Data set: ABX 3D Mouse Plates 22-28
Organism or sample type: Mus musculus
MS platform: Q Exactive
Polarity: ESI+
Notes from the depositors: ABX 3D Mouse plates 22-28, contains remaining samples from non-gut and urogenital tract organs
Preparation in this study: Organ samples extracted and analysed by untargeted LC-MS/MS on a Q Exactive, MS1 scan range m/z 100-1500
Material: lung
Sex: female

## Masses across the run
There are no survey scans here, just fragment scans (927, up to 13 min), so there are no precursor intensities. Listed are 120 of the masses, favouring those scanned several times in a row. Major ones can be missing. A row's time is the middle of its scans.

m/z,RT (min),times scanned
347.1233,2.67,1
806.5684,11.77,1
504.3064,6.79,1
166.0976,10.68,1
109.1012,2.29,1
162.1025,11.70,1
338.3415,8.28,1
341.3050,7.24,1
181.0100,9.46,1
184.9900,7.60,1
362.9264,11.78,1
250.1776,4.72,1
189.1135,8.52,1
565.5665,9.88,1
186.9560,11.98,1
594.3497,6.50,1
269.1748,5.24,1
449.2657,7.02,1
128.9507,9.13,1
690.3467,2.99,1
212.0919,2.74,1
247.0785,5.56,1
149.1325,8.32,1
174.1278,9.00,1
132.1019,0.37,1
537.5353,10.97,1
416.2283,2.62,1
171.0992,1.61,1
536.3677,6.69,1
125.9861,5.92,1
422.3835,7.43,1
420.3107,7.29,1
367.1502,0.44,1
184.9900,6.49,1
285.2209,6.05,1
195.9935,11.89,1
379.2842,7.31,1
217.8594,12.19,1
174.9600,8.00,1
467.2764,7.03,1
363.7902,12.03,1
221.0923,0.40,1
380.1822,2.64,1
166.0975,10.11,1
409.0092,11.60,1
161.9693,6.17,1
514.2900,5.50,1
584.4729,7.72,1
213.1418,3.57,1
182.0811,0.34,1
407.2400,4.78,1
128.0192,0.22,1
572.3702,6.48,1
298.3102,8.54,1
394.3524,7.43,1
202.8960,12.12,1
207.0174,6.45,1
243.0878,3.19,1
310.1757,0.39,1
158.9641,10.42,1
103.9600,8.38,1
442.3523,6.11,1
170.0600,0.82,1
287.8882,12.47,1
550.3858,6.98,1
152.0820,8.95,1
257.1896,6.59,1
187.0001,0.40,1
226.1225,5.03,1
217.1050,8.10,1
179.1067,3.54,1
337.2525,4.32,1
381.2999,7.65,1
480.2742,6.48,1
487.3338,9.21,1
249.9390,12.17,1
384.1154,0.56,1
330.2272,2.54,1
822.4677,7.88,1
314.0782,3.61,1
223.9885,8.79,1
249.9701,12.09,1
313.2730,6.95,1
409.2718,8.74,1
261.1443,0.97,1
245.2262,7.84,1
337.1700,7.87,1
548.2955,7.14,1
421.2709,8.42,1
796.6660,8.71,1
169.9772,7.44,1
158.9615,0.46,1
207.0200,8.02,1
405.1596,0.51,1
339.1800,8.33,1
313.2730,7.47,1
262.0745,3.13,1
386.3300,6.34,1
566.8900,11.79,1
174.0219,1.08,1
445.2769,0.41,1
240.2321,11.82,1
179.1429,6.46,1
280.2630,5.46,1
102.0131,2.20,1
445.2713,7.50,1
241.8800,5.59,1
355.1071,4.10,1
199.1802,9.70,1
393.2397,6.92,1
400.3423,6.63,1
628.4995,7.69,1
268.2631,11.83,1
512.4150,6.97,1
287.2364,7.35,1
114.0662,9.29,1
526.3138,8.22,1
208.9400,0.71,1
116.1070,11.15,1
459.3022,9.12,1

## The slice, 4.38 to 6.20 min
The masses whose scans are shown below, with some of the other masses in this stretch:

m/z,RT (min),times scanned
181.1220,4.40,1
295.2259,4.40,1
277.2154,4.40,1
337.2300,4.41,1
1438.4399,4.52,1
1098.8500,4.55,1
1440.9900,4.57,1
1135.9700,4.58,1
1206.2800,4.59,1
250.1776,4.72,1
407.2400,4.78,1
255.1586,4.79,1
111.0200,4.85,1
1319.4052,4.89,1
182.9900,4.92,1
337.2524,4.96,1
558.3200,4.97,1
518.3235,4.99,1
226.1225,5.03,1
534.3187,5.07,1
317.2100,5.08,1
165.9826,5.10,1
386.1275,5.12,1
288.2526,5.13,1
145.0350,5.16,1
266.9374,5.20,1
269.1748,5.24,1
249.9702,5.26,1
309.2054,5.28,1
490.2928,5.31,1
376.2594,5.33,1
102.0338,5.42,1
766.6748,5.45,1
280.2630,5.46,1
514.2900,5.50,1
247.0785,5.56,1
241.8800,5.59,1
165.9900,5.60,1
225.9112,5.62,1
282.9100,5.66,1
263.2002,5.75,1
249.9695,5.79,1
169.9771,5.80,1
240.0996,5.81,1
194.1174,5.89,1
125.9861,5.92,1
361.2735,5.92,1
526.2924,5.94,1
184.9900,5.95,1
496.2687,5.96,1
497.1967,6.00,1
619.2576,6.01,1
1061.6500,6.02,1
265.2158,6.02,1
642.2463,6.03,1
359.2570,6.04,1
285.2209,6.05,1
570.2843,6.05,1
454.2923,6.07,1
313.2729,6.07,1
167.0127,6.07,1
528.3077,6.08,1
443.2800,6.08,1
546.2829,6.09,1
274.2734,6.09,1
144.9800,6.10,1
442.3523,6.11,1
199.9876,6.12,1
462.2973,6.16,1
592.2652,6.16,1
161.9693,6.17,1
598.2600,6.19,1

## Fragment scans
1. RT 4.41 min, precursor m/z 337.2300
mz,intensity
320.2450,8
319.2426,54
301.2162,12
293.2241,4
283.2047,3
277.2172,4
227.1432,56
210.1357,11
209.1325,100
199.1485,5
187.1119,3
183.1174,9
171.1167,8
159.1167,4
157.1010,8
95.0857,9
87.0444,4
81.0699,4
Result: Small ions: 95.0857 C7H11+. No formula scored well. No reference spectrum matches.

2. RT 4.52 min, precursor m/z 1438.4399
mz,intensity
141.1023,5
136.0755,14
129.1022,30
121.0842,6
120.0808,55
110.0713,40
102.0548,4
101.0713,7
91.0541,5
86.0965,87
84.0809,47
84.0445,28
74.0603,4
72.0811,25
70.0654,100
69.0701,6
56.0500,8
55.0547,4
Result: Small ions: 129.1022 C6H13N2O+, 120.0808 C8H10N+, 110.0713 C5H8N3+, 101.0713 C4H9N2O+, 86.0965 C5H12N+, 84.0809 C5H10N+, 84.0445 C4H6NO+, 72.0811 C4H10N+, 70.0654 C4H8N+, 69.0701 C5H9+, 56.0500 C3H6N+. No formula scored well. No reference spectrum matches.

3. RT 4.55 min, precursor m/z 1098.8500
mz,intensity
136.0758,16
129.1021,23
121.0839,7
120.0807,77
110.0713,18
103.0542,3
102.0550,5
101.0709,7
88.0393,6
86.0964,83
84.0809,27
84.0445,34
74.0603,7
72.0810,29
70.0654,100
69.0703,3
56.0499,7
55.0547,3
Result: Small ions: 136.0758 C8H10NO+, 120.0807 C8H10N+, 110.0713 C5H8N3+, 102.0550 C4H8NO2+, 101.0709 C4H9N2O+, 88.0393 C3H6NO2+, 86.0964 C5H12N+, 84.0809 C5H10N+, 84.0445 C4H6NO+, 74.0603 C3H8NO+, 72.0810 C4H10N+, 70.0654 C4H8N+, 56.0499 C3H6N+. No formula scored well. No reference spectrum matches.

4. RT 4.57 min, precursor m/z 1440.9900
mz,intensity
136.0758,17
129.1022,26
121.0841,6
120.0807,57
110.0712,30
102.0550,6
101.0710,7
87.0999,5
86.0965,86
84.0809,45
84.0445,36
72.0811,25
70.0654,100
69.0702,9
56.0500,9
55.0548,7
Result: Small ions: 136.0758 C8H10NO+, 129.1022 C6H13N2O+, 120.0807 C8H10N+, 110.0712 C5H8N3+, 102.0550 C4H8NO2+, 101.0710 C4H9N2O+, 86.0965 C5H12N+, 84.0809 C5H10N+, 84.0445 C4H6NO+, 72.0811 C4H10N+, 70.0654 C4H8N+, 69.0702 C5H9+, 56.0500 C3H6N+, 55.0548 C4H7+. No formula scored well. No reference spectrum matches.

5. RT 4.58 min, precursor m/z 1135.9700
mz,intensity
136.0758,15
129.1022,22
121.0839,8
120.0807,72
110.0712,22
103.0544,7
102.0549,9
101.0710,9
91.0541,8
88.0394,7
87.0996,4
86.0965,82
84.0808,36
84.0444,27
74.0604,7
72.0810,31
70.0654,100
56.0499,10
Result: Small ions: 136.0758 C8H10NO+, 129.1022 C6H13N2O+, 120.0807 C8H10N+, 110.0712 C5H8N3+, 103.0544 C8H7+, 102.0549 C4H8NO2+, 101.0710 C4H9N2O+, 91.0541 C7H7+, 88.0394 C3H6NO2+, 86.0965 C5H12N+, 84.0808 C5H10N+, 84.0444 C4H6NO+, 74.0604 C3H8NO+, 72.0810 C4H10N+, 70.0654 C4H8N+, 56.0499 C3H6N+. No formula scored well. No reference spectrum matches.

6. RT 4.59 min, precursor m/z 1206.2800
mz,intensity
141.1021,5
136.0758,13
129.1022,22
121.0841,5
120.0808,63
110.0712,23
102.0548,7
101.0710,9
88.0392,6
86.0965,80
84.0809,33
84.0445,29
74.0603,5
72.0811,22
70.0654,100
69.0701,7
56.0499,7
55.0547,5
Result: Small ions: 136.0758 C8H10NO+, 129.1022 C6H13N2O+, 120.0808 C8H10N+, 110.0712 C5H8N3+, 102.0548 C4H8NO2+, 101.0710 C4H9N2O+, 88.0392 C3H6NO2+, 86.0965 C5H12N+, 84.0809 C5H10N+, 84.0445 C4H6NO+, 72.0811 C4H10N+, 70.0654 C4H8N+, 69.0701 C5H9+, 56.0499 C3H6N+. No formula scored well. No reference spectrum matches.

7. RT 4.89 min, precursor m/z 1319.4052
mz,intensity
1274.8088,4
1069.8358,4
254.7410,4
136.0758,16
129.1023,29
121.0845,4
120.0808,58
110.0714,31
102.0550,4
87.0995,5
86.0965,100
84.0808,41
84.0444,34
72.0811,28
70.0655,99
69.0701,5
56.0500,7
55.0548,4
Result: Small ions: 136.0758 C8H10NO+, 129.1023 C6H13N2O+, 120.0808 C8H10N+, 110.0714 C5H8N3+, 86.0965 C5H12N+, 84.0808 C5H10N+, 84.0444 C4H6NO+, 72.0811 C4H10N+, 70.0655 C4H8N+, 69.0701 C5H9+, 56.0500 C3H6N+. No formula scored well. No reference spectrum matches.

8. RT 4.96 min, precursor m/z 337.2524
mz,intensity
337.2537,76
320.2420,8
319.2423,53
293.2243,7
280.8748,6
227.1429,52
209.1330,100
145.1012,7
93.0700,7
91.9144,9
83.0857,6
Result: Tentative composition C24H33O+. Possibly formed in the source.
Peak formulas, by exact mass: 83.0857 C6H11+; 93.0700 C7H9+; 145.1012 C11H13+; 209.1330 C16H17+; 227.1429 C16H19O+; 319.2423 C24H31+ (H2O lost); 337.2537 C24H33O+ (precursor)

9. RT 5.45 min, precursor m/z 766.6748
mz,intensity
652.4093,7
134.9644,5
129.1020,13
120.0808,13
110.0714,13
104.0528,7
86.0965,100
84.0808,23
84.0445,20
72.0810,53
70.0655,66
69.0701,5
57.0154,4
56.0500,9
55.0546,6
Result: Small ions: 120.0808 C8H10N+, 110.0714 C5H8N3+, 86.0965 C5H12N+, 84.0808 C5H10N+, 84.0445 C4H6NO+, 72.0810 C4H10N+, 70.0655 C4H8N+, 69.0701 C5H9+, 56.0500 C3H6N+, 55.0546 C4H7+. No formula scored well. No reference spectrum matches.

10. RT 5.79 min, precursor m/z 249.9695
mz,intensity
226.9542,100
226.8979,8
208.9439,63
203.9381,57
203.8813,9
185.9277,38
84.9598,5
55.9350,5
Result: Likely inorganic or metal-containing ion.

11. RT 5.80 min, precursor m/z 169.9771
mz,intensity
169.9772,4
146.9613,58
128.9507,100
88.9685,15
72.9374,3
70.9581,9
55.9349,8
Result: Likely inorganic or metal-containing ion.

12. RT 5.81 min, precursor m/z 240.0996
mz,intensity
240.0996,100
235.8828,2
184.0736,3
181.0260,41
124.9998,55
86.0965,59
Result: Tentatively C[N+](C)(C)CCOP(=O)(O)OCCC=O or a related isomer (C8H19NO5P, [M]+).
Peak formulas, by exact mass: 86.0965 C5H12N+; 124.9998 C2H6O4P+; 181.0260 C5H10O5P+ (C3H9N lost); 184.0736 C5H15NO4P+ (C3H4O lost); 240.0996 C8H19NO5P+ (precursor)

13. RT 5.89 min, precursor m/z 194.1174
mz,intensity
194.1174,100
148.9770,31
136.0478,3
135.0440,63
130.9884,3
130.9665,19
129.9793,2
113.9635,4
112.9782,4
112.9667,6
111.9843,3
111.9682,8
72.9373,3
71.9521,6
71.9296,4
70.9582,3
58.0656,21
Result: Tentatively (4-carboxyphenyl)methyl-trimethylazanium, C[N+](C)(C)Cc1ccc(C(=O)O)cc1 (C11H16NO2, [M]+).
Chance of each structure for C11H16NO2 [M]+: 52% (4-carboxyphenyl)methyl-trimethylazanium, C[N+](C)(C)Cc1ccc(C(=O)O)cc1; 48% not listed
Peak formulas, by exact mass: 58.0656 C3H8N+; 135.0440 C8H7O2+ (C3H9N lost); 194.1174 C11H16NO2+ (precursor)

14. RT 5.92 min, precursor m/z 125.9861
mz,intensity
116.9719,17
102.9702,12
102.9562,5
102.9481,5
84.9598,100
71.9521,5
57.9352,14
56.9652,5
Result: Likely inorganic or metal-containing ion.

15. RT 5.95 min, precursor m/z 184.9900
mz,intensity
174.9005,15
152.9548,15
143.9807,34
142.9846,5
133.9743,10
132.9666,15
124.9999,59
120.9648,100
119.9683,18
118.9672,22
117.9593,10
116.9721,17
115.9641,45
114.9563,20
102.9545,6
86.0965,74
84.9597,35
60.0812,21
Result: Likely inorganic or metal-containing ion.

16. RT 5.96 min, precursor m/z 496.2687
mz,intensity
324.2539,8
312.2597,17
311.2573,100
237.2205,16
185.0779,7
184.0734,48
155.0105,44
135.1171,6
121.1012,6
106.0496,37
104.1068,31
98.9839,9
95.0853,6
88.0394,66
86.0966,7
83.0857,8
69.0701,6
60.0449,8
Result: A weak lead: LPS 16:1, C22H42NO9P, [M+H]+.
Peak formulas, by exact mass: 60.0449 C2H6NO+; 69.0701 C5H9+; 83.0857 C6H11+; 86.0966 C5H12N+; 88.0394 C3H6NO2+; 95.0853 C7H11+; 98.9839 H4O4P+; 104.1068 C5H14NO+; 106.0496 C3H8NO3+; 121.1012 C9H13+; 135.1171 C10H15+; 155.0105 C3H8O5P+; 184.0734 C5H15NO4P+; 237.2205 C16H29O+; 311.2573 C19H35O3+; 324.2539 C19H34NO3+

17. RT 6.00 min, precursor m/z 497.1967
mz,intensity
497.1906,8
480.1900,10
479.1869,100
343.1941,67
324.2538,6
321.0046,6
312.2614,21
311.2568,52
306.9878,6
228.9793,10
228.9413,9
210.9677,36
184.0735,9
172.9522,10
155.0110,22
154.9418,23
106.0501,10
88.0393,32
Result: Neutral losses: H2O to 479.1869. Small ions: 106.0501 C3H8NO3+, 88.0393 C3H6NO2+. Tentative formulas, best first: C25H35Cl2N2O4+ 0.14. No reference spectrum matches.

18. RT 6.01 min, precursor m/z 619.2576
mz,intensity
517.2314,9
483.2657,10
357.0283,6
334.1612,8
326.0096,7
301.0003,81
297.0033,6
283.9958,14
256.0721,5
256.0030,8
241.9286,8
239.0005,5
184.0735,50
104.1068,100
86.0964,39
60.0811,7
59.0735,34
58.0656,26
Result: Small ions: 104.1068 C5H14NO+, 86.0964 C5H12N+, 60.0811 C3H10N+, 58.0656 C3H8N+. No formula scored well. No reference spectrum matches.

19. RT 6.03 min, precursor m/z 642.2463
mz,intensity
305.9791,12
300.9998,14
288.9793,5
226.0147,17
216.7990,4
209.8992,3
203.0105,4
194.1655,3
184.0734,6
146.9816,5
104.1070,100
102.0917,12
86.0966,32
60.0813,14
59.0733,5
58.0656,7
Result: Small ions: 104.1070 C5H14NO+, 102.0917 C5H12NO+, 86.0966 C5H12N+, 60.0813 C3H10N+, 58.0656 C3H8N+. No formula scored well. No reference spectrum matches.

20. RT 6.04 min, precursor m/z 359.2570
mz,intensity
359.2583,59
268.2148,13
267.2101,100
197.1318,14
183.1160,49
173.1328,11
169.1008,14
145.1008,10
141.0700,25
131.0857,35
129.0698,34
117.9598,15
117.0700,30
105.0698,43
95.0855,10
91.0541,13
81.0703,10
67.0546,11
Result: Ion formula C23H35O3+; adduct and structure open.
Peak formulas, by exact mass: 67.0546 C5H7+; 81.0703 C6H9+; 91.0541 C7H7+; 95.0855 C7H11+; 105.0698 C8H9+; 117.0700 C9H9+; 129.0698 C10H9+; 131.0857 C10H11+; 141.0700 C11H9+; 145.1008 C11H13+; 169.1008 C13H13+; 173.1328 C13H17+; 183.1160 C14H15+; 197.1318 C15H17+; 267.2101 C20H27+ (C3H8O3 lost); 359.2583 C23H35O3+ (precursor)

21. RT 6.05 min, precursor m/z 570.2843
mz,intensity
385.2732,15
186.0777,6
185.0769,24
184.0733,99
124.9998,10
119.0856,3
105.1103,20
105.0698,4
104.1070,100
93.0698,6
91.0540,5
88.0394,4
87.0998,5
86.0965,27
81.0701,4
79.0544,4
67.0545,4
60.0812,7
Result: A weak lead: LPS 22:6, C28H44NO9P, [M+H]+. This scan alone may not settle the call.
Peak formulas, by exact mass: 60.0812 C3H10N+; 67.0545 C5H7+; 86.0965 C5H12N+; 91.0540 C7H7+; 93.0698 C7H9+; 104.1070 C5H14NO+; 124.9998 C2H6O4P+; 184.0733 C5H15NO4P+

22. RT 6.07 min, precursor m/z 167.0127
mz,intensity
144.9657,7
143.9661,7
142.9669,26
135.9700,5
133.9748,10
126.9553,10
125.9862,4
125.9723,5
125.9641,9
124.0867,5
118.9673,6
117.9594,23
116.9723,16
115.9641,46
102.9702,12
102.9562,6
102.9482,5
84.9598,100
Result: Likely inorganic or metal-containing ion.

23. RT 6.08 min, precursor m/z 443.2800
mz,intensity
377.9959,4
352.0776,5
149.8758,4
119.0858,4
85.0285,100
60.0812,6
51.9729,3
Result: Small ions: 85.0285 C4H5O2+, 60.0812 C3H10N+. No formula scored well. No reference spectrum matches.

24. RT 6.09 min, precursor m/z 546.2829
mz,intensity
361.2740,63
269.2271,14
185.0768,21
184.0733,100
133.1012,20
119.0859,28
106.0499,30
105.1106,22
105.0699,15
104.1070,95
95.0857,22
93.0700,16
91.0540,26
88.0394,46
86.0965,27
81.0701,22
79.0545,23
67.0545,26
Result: Tentative composition C24H46NNaO9P+. This ion alone may not settle the call.
Peak formulas, by exact mass: 67.0545 C5H7+; 79.0545 C6H7+; 81.0701 C6H9+; 86.0965 C5H12N+; 88.0394 C3H6NO2+; 91.0540 C7H7+; 93.0700 C7H9+; 95.0857 C7H11+; 104.1070 C5H14NO+; 105.0699 C8H9+; 106.0499 C3H8NO3+; 119.0859 C9H11+; 133.1012 C10H13+; 269.2271 C20H29+; 361.2740 C23H37O3+

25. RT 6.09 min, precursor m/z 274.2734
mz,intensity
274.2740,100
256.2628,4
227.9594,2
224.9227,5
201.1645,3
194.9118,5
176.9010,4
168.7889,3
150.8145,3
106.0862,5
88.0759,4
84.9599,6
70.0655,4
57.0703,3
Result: C16H36NO2+; most likely C16H35NO2 as [M+H]+. No structure assigned.

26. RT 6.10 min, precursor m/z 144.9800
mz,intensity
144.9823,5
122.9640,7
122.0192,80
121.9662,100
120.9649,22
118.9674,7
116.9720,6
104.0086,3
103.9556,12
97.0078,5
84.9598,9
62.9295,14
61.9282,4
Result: Likely inorganic or metal-containing ion.

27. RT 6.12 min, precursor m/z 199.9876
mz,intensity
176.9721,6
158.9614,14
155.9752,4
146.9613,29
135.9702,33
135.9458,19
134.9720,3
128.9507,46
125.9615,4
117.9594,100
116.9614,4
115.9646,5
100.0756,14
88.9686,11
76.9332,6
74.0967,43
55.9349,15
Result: Likely inorganic or metal-containing ion.

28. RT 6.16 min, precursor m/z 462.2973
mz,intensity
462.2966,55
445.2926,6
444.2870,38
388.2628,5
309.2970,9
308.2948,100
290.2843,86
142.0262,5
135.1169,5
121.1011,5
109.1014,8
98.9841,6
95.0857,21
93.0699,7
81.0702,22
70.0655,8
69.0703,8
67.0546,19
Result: Probably LPE O-18:3, C23H44NO6P, as [M+H]+.
Peak formulas, by exact mass: 67.0546 C5H7+; 69.0703 C5H9+; 70.0655 C4H8N+; 81.0702 C6H9+; 93.0699 C7H9+; 95.0857 C7H11+; 98.9841 H4O4P+; 109.1014 C8H13+; 121.1011 C9H13+; 135.1169 C10H15+; 142.0262 C2H9NO4P+; 290.2843 C20H36N+; 308.2948 C20H38NO+; 388.2628 C20H39NO4P+ (C3H6O2 lost); 444.2870 C23H43NO5P+ (H2O lost); 462.2966 C23H45NO6P+ (precursor)

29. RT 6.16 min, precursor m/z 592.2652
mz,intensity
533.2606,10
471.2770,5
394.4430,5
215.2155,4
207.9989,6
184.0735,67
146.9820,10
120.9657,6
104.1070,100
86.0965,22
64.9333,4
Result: A weak lead: LPS 22:6, C28H44NO9P, [M+Na]+. This ion alone may not settle the call.
Peak formulas, by exact mass: 86.0965 C5H12N+; 104.1070 C5H14NO+; 146.9820 C2H5NaO4P+; 207.9989 C3H8NNaO6P+

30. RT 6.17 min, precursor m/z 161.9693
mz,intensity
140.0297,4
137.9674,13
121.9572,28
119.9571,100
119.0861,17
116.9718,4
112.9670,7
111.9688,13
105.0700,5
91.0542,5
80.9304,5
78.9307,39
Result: Likely inorganic or metal-containing ion.

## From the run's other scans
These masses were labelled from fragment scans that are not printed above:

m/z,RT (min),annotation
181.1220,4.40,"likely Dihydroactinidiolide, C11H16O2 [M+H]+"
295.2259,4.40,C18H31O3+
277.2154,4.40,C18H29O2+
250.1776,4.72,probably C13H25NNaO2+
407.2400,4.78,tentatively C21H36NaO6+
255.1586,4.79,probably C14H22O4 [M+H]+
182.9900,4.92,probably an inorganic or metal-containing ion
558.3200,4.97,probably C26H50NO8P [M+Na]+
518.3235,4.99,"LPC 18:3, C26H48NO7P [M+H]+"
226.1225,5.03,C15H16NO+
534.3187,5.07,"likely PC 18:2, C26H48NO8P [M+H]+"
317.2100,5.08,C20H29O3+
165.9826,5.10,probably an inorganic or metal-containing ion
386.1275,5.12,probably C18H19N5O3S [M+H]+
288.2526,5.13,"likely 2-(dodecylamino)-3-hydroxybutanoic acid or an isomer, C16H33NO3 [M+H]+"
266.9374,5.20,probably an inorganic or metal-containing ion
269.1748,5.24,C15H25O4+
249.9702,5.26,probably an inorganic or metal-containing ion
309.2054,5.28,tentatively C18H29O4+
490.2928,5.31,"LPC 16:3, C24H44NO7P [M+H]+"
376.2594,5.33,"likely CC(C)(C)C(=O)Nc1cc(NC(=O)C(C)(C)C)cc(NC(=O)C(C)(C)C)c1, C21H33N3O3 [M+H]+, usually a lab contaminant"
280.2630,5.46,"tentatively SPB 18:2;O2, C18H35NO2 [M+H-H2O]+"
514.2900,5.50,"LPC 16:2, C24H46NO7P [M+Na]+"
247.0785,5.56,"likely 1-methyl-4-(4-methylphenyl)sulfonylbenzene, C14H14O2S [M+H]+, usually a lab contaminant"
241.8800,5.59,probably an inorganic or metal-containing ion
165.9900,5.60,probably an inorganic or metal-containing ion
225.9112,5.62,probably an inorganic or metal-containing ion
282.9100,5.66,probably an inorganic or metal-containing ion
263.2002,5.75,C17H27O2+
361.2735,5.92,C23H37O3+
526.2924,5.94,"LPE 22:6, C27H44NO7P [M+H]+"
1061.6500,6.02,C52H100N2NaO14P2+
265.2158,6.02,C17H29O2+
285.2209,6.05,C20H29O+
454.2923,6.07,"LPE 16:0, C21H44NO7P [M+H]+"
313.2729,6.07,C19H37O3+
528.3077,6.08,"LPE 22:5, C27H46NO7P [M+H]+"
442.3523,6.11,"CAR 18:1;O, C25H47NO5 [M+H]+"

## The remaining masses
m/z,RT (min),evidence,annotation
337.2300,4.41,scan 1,unlabelled
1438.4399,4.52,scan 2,unlabelled
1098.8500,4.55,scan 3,unlabelled
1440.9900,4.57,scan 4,unlabelled
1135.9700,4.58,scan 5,unlabelled
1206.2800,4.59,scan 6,unlabelled
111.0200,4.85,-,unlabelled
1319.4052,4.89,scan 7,unlabelled
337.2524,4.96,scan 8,tentatively C24H33O+
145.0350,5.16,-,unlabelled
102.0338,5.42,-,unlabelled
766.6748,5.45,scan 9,unlabelled
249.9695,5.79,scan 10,probably an inorganic or metal-containing ion
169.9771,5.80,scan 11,probably an inorganic or metal-containing ion
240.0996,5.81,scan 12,"tentatively C[N+](C)(C)CCOP(=O)(O)OCCC=O or an isomer, C8H19NO5P [M]+"
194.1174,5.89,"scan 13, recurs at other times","tentatively (4-carboxyphenyl)methyl-trimethylazanium, C11H16NO2 [M]+, usually a lab contaminant (perhaps background, or a peak's tail)"
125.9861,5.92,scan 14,probably an inorganic or metal-containing ion
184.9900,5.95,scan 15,probably an inorganic or metal-containing ion
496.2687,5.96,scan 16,"tentatively LPS 16:1, C22H42NO9P [M+H]+"
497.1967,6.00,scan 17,unlabelled
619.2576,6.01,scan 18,unlabelled
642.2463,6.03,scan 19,unlabelled
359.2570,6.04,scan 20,C23H35O3+
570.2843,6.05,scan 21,"tentatively LPS 22:6, C28H44NO9P [M+H]+"
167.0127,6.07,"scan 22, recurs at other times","probably an inorganic or metal-containing ion (perhaps background, or a peak's tail)"
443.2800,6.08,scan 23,unlabelled
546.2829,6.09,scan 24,tentatively C24H46NNaO9P+
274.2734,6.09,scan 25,probably C16H35NO2 [M+H]+
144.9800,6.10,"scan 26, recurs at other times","probably an inorganic or metal-containing ion (perhaps background, or a peak's tail)"
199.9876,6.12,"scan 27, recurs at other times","probably an inorganic or metal-containing ion (perhaps background, or a peak's tail)"
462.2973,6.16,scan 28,"likely LPE O-18:3, C23H44NO6P [M+H]+"
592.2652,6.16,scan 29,"tentatively LPS 22:6, C28H44NO9P [M+Na]+"
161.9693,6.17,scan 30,probably an inorganic or metal-containing ion
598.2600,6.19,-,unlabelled